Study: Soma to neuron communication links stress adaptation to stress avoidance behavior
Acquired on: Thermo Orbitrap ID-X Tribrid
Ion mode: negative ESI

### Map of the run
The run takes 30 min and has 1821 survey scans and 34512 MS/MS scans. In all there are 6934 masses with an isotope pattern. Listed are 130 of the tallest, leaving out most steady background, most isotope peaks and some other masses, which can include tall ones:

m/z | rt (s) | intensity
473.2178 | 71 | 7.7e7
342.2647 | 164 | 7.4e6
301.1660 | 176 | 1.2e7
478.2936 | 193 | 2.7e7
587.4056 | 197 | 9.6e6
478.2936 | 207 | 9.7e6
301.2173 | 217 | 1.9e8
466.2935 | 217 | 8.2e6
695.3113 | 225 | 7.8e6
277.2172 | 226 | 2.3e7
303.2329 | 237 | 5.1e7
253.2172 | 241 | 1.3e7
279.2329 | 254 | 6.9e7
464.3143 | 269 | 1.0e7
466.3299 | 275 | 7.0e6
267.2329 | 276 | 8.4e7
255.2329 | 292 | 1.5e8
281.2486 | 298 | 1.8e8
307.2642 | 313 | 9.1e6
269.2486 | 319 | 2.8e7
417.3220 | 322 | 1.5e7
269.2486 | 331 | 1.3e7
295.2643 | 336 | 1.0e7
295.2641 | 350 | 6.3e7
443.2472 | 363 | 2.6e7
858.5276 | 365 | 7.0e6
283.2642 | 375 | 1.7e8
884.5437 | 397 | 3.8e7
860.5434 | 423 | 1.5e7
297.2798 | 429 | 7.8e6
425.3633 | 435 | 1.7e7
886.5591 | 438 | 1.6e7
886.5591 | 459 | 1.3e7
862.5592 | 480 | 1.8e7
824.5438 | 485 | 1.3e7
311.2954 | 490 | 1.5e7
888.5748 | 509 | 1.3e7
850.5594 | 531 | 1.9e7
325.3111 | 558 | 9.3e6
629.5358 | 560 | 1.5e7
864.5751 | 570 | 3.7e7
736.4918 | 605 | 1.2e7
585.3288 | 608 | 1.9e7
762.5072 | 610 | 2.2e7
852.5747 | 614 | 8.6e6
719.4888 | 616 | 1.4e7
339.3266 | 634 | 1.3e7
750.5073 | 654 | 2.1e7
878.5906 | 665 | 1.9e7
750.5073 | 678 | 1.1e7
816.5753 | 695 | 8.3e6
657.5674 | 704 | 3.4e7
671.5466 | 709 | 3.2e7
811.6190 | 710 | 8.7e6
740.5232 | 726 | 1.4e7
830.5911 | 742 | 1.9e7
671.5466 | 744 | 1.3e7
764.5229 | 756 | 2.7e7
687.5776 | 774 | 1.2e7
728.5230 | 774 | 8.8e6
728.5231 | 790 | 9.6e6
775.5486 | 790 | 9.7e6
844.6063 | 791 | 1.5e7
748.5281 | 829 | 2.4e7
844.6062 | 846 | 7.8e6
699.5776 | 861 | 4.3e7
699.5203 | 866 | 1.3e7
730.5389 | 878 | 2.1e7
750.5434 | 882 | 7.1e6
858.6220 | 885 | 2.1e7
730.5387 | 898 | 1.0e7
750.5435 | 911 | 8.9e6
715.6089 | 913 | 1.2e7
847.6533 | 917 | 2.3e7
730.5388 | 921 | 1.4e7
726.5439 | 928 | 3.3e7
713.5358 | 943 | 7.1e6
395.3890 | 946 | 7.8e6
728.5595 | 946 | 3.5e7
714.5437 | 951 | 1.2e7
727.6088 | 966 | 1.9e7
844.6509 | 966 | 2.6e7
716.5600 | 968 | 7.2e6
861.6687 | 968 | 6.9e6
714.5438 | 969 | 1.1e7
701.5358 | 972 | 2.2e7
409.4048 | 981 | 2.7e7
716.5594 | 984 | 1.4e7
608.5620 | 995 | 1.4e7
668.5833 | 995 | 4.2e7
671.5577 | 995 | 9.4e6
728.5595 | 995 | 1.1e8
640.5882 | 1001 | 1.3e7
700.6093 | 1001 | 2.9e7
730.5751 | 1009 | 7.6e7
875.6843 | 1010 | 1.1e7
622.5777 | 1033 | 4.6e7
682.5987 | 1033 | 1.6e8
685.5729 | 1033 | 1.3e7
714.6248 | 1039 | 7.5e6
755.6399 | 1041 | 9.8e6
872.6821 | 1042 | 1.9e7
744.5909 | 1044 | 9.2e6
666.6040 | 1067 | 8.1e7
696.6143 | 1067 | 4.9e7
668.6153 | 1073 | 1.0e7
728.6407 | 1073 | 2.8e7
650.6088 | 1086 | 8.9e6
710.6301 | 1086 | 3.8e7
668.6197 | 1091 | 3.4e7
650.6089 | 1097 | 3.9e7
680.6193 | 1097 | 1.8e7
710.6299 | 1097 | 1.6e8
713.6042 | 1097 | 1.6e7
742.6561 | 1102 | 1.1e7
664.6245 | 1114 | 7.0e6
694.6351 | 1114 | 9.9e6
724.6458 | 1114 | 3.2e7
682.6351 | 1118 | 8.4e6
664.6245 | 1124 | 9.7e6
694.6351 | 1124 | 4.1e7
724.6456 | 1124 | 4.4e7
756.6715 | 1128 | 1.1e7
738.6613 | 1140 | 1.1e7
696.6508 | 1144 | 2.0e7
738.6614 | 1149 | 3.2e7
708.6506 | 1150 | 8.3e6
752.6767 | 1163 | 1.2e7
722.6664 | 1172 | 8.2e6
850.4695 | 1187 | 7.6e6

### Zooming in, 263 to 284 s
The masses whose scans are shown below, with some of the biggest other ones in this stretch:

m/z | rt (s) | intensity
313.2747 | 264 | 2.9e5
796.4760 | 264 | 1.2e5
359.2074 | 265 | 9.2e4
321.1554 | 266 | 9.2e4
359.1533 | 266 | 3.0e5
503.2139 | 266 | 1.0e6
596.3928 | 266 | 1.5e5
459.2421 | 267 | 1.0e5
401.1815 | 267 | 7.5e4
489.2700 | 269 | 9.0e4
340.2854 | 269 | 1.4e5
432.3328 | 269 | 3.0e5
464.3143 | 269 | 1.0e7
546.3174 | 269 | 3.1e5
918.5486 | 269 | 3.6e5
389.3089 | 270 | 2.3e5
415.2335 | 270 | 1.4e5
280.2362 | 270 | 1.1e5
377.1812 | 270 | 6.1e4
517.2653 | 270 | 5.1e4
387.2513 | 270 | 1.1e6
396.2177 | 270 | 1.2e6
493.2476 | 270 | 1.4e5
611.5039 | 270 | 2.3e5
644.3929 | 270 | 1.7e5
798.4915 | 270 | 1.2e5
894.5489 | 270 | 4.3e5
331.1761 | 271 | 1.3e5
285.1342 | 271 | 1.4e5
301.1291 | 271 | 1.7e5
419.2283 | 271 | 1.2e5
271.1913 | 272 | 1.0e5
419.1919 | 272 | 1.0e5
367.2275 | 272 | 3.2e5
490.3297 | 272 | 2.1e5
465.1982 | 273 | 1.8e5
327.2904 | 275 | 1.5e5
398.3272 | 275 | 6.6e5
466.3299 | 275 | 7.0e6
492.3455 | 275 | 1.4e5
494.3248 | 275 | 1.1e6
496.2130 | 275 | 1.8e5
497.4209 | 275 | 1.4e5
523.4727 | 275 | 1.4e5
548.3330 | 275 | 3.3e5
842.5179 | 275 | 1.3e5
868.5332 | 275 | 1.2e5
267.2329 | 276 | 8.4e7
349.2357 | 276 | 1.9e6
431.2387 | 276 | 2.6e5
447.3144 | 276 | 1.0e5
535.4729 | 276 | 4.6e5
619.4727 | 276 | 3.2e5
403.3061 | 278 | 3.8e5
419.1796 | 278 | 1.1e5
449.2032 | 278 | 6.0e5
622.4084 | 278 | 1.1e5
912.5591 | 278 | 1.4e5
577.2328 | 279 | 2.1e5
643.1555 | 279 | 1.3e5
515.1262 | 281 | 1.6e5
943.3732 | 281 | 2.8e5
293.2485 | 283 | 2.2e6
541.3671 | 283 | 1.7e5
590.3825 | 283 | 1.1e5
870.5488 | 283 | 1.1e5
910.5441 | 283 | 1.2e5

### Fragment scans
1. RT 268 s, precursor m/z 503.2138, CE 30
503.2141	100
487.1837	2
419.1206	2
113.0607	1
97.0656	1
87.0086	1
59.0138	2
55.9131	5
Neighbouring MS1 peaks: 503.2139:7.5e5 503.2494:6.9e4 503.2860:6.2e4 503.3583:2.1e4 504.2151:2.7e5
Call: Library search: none. Formula: undetermined.

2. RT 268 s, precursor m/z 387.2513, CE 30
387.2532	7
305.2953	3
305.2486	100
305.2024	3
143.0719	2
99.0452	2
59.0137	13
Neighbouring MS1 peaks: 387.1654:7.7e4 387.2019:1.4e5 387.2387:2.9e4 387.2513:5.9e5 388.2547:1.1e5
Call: Tentative composition C24H35O4-. Estimated probability 0.71.
Peak formulas, by exact mass:
- 59.0137 C2H3O2-
- 305.2486 C20H33O2-
- 387.2532 C24H35O4- precursor

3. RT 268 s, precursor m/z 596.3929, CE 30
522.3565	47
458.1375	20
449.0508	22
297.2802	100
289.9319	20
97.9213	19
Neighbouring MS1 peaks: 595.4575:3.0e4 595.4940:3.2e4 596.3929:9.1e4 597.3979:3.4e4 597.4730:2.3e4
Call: Tentative composition C29H59NO9P-. Estimated probability 0.59.
Peak formulas, by exact mass:
- 297.2802 C19H37O2-
- 522.3565 C26H53NO7P-

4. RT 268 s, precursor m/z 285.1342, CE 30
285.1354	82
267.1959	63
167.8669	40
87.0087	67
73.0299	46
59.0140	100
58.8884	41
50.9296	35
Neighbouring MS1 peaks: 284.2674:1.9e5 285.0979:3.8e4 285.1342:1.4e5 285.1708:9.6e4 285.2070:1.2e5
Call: Tentative composition C14H21O6-. A better scan would help confirm this. Estimated probability 0.88. The spectrum may be mixed.
Peak formulas, by exact mass:
- 59.0140 C2H3O2-
- 73.0299 C3H5O2-
- 87.0087 C3H3O3-
- 285.1354 C14H21O6- precursor

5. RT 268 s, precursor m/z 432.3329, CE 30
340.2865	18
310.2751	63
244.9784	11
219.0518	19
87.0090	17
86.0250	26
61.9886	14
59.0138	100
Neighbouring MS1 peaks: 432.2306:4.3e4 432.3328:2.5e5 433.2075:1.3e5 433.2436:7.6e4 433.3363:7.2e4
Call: Tentative composition C23H46NO6-. A better scan would help confirm this. Estimated probability 0.71.
Peak formulas, by exact mass:
- 59.0138 C2H3O2-
- 86.0250 C3H4NO2-
- 87.0090 C3H3O3-
- 310.2751 C19H36NO2-
- 340.2865 C20H38NO3-

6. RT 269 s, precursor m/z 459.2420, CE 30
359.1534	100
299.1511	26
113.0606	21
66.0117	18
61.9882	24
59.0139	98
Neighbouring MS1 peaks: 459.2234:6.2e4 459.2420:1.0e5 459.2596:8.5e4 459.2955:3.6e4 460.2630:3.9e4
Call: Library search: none. Formula: undetermined. The spectrum may be mixed.

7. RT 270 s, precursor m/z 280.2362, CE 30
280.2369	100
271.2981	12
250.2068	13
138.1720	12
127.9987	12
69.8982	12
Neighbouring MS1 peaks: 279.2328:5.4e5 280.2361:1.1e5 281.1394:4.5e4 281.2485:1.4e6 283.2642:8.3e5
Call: Tentative composition C18H31O2-. The selected precursor is its M+1 isotope peak.

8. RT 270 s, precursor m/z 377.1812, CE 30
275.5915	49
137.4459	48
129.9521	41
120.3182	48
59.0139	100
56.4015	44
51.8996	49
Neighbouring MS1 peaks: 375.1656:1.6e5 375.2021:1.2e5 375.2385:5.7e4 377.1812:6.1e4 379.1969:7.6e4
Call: Tentative composition C17H29O9-. Much of the strong signal is not assigned to this ion.

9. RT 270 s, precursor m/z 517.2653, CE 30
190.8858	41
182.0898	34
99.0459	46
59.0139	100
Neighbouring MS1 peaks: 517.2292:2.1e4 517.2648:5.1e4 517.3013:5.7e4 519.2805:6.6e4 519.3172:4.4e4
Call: Tentative composition C25H41O11-. Estimated probability 0.63. The spectrum may be mixed.
Peak formulas, by exact mass:
- 59.0139 C2H3O2-
- 99.0459 C5H7O2-

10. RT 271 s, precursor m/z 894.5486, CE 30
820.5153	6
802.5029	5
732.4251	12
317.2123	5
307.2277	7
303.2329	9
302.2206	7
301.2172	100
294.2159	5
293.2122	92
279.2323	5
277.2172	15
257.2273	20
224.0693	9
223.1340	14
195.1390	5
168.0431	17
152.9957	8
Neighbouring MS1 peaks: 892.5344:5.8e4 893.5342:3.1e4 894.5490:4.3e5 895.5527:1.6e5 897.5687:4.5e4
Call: Tentatively CCCCCC=CCC=CCC=CC=CC(O)CCCC(=O)OC(COC(=O)CCCCCCCCc1oc(CCC)c(C)c1C)COP(=O)([O-])OCC[N+](C)(C)C or a related isomer (C46H78NO10P, [M+CH3COO]-). Estimated probability 0.52.
Peak formulas, by exact mass:
- 152.9957 C3H6O5P-
- 168.0431 C4H11NO4P-
- 195.1390 C12H19O2-
- 223.1340 C13H19O3-
- 224.0693 C7H15NO5P-
- 257.2273 C19H29-
- 277.2172 C18H29O2-
- 279.2323 C18H31O2-
- 293.2122 C18H29O3-
- 301.2172 C20H29O2-
- 303.2329 C20H31O2-
- 307.2277 C19H31O3-
- 317.2123 C20H29O3-
- 732.4251 C40H63NO9P-
- 802.5029 C45H73NO9P-
- 820.5153 C45H75NO10P-

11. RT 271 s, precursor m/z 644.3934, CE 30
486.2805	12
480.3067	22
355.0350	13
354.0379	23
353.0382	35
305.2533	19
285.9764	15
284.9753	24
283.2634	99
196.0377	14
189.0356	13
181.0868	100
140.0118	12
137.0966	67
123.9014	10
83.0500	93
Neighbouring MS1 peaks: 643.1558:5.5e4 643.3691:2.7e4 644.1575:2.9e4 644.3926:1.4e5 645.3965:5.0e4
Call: Tentatively the lipid PE 28:3;O (C33H60NO9P, [M-H]-). Estimated probability 0.75.
Peak formulas, by exact mass:
- 83.0500 C5H7O-
- 137.0966 C9H13O-
- 140.0118 C2H7NO4P-
- 181.0868 C10H13O3-
- 196.0377 C5H11NO5P-
- 283.2634 C18H35O2-

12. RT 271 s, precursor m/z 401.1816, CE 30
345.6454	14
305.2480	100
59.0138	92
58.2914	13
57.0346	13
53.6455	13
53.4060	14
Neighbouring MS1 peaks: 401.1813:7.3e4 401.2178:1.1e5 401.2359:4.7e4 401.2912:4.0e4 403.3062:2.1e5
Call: Tentative composition C19H29O9-. A better scan would help confirm this. Much of the strong signal is not assigned to this ion. The spectrum may be mixed.

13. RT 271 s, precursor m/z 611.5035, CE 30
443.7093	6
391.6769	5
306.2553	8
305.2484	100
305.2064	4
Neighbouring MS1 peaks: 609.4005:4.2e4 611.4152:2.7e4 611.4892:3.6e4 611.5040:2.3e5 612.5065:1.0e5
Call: Ion formula C40H67O4-; adduct and structure open. Estimated probability 0.98.
Peak formulas, by exact mass:
- 305.2484 C20H33O2-

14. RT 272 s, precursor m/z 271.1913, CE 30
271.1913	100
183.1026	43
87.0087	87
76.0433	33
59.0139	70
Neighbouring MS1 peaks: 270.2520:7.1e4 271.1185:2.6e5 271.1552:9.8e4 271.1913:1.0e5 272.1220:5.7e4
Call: Ion formula C15H27O4-; adduct and structure open. Estimated probability 0.99.
Peak formulas, by exact mass:
- 59.0139 C2H3O2-
- 87.0087 C3H3O3-
- 183.1026 C10H15O3-
- 271.1913 C15H27O4- precursor

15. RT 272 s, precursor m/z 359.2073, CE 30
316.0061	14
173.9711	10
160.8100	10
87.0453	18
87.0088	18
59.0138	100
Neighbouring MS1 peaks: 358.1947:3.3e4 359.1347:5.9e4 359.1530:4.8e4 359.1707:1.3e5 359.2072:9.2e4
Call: Ion formula C18H31O7-; adduct and structure open. Estimated probability 0.98.
Peak formulas, by exact mass:
- 59.0138 C2H3O2-
- 87.0088 C3H3O3-
- 87.0453 C4H7O2-

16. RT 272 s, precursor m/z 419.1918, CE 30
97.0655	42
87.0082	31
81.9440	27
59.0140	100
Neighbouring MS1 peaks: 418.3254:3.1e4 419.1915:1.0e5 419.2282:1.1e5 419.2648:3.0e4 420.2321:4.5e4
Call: Ion formula C19H31O10-; adduct and structure open. Estimated probability 0.95.
Peak formulas, by exact mass:
- 59.0140 C2H3O2-
- 87.0082 C3H3O3-
- 97.0655 C6H9O-

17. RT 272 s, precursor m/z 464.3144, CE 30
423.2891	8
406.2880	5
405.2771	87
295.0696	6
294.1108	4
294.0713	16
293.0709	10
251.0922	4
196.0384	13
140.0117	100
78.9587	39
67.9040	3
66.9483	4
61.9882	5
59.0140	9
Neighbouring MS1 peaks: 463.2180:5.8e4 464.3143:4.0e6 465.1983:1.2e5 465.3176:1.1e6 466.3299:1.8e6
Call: Tentative composition C23H47NO6P-. Estimated probability 0.88.
Peak formulas, by exact mass:
- 59.0140 C2H3O2-
- 78.9587 O3P-
- 140.0117 C2H7NO4P-
- 196.0384 C5H11NO5P-
- 294.1108 C11H21NO6P-
- 405.2771 C21H42O5P-
- 423.2891 C21H44O6P-

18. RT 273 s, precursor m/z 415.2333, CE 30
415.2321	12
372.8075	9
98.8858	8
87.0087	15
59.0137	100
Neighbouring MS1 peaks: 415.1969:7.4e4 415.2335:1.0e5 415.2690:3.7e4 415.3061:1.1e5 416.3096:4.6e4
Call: Ion formula C21H35O8-; adduct and structure open. Estimated probability 0.93.
Peak formulas, by exact mass:
- 59.0137 C2H3O2-
- 87.0087 C3H3O3-
- 415.2321 C21H35O8- precursor

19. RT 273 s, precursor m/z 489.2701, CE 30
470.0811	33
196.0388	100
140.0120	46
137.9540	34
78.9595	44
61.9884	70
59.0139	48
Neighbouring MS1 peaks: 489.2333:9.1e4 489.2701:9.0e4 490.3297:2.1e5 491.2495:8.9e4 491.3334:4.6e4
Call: Tentative composition C24H41O10-. A better scan would help confirm this. The spectrum may be mixed.

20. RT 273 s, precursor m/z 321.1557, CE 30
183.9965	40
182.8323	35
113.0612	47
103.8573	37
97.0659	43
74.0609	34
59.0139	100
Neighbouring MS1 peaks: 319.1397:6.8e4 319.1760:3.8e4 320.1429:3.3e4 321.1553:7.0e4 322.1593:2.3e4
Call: Tentative composition C14H25O8-. A better scan would help confirm this. Estimated probability 0.90.
Peak formulas, by exact mass:
- 59.0139 C2H3O2-
- 97.0659 C6H9O-
- 113.0612 C6H9O2-

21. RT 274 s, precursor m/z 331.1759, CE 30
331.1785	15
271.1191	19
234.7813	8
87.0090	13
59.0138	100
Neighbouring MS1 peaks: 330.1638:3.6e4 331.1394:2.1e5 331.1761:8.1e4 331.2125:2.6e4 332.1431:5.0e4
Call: Ion formula C16H27O7-; adduct and structure open. Estimated probability 0.98.
Peak formulas, by exact mass:
- 59.0138 C2H3O2-
- 87.0090 C3H3O3-
- 271.1191 C13H19O6-
- 331.1785 C16H27O7- precursor

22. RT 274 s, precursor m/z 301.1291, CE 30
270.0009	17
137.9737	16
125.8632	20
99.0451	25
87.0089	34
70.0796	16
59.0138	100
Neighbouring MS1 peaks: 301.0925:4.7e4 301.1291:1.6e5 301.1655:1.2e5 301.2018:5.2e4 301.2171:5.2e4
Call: Tentative composition C14H21O7-. Estimated probability 0.87. The spectrum may be mixed.
Peak formulas, by exact mass:
- 59.0138 C2H3O2-
- 87.0089 C3H3O3-
- 99.0451 C5H7O2-

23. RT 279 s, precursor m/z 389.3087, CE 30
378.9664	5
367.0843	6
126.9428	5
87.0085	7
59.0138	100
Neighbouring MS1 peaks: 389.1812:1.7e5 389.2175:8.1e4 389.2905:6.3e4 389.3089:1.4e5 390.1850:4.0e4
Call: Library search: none. Candidate ion formulas, none certain: C22H45O3S- 0.11. The spectrum may be mixed.

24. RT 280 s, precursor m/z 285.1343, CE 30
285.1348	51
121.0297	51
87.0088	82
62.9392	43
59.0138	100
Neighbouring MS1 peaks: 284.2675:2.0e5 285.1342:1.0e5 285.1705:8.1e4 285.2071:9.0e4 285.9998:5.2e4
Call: Tentative composition C14H21O6-. Estimated probability 0.88. The spectrum may be mixed.
Peak formulas, by exact mass:
- 59.0138 C2H3O2-
- 87.0088 C3H3O3-
- 121.0297 C7H5O2-
- 285.1348 C14H21O6- precursor

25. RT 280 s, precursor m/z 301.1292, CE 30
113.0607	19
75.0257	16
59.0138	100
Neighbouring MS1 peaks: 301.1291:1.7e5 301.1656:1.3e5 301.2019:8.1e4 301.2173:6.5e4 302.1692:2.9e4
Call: Tentative composition C14H21O7-. Estimated probability 0.63. The spectrum may be mixed.
Peak formulas, by exact mass:
- 59.0138 C2H3O2-
- 113.0607 C6H9O2-

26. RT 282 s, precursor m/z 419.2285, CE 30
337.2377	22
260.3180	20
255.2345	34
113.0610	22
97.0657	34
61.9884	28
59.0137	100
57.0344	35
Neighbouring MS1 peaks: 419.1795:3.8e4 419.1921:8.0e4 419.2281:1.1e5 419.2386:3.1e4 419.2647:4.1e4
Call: Tentative composition C20H35O9-. Estimated probability 0.62. The spectrum may be mixed.
Peak formulas, by exact mass:
- 57.0344 C3H5O-
- 59.0137 C2H3O2-
- 97.0657 C6H9O-
- 113.0610 C6H9O2-

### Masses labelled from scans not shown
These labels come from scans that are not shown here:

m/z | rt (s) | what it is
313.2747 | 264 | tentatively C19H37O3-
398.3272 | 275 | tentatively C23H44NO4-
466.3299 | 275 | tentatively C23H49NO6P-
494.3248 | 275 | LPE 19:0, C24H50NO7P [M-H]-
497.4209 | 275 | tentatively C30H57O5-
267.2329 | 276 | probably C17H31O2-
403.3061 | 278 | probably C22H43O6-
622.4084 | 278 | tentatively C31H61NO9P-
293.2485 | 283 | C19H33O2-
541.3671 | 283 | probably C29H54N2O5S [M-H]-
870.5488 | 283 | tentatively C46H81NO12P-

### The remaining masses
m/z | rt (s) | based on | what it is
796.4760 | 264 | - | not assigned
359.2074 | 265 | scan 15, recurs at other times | C18H31O7- (perhaps background, or a peak's tail)
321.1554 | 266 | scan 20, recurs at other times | tentatively C14H25O8- (perhaps background, or a peak's tail)
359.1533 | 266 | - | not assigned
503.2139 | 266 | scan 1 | not assigned
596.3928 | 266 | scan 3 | tentatively C29H59NO9P-
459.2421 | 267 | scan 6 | not assigned
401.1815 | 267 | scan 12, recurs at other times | tentatively C19H29O9- (the spectrum may be mixed) (perhaps background, or a peak's tail)
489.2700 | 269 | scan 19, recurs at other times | tentatively C24H41O10- (the spectrum may be mixed) (perhaps background, or a peak's tail)
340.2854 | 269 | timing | probably an in-source fragment of the molecule that gives 432.3328 (tentatively C23H46NO6-)
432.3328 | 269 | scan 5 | tentatively C23H46NO6-
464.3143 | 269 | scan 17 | tentatively C23H47NO6P-
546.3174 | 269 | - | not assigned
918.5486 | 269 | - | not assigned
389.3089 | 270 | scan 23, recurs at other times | not assigned (perhaps background, or a peak's tail)
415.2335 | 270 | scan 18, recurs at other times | C21H35O8- (perhaps background, or a peak's tail)
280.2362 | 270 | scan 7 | perhaps an isotope peak of C18H31O2-
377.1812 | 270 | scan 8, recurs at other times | tentatively C17H29O9- (the spectrum may be mixed) (perhaps background, or a peak's tail)
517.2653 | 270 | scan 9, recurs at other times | tentatively C25H41O11- (the spectrum may be mixed) (perhaps background, or a peak's tail)
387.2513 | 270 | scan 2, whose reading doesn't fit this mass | not assigned
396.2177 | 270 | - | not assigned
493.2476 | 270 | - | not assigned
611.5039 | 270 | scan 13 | C40H67O4-
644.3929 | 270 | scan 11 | tentatively PE 28:3;O, C33H60NO9P [M-H]-
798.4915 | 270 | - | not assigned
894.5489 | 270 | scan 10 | tentatively CCCCCC=CCC=CCC=CC=CC(O)CCCC(=O)OC(COC(=O)CCCCCCCCc1oc(CCC)c(C)c1C)COP(=O)([O-])OCC[N+](C)(C)C or an isomer, C46H78NO10P [M+CH3COO]-
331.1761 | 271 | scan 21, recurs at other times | C16H27O7- (perhaps background, or a peak's tail)
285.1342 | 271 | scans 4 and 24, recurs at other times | tentatively C14H21O6- (the spectrum may be mixed) (perhaps background, or a peak's tail)
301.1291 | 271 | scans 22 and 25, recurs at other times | tentatively C14H21O7- (the spectrum may be mixed) (perhaps background, or a peak's tail)
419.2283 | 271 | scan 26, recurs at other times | tentatively C20H35O9- (the spectrum may be mixed) (perhaps background, or a peak's tail)
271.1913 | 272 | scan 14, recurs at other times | C15H27O4- (perhaps background, or a peak's tail)
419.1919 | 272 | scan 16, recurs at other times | C19H31O10- (perhaps background, or a peak's tail)
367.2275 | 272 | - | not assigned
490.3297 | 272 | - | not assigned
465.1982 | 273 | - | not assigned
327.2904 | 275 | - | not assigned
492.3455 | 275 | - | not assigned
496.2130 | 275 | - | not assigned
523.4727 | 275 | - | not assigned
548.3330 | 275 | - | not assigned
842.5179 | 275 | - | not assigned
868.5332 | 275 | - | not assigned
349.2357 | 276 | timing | probably [M-H+CH3COONa]- of the molecule that gives 267.2329 (C17H32O2)
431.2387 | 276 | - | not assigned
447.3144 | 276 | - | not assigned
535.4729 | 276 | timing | probably [2M-H]- of the molecule that gives 267.2329 (C17H32O2)
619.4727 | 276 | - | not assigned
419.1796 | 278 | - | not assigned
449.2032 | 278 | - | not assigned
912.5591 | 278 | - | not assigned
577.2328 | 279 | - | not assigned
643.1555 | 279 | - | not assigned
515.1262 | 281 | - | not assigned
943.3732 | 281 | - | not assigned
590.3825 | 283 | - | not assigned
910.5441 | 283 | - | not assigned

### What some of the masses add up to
- At 276 s, 3 masses probably come from one molecule, C17H32O2: 267.2329 [M-H]-, 349.2357 [M-H+CH3COONa]- and 535.4729 [2M-H]-.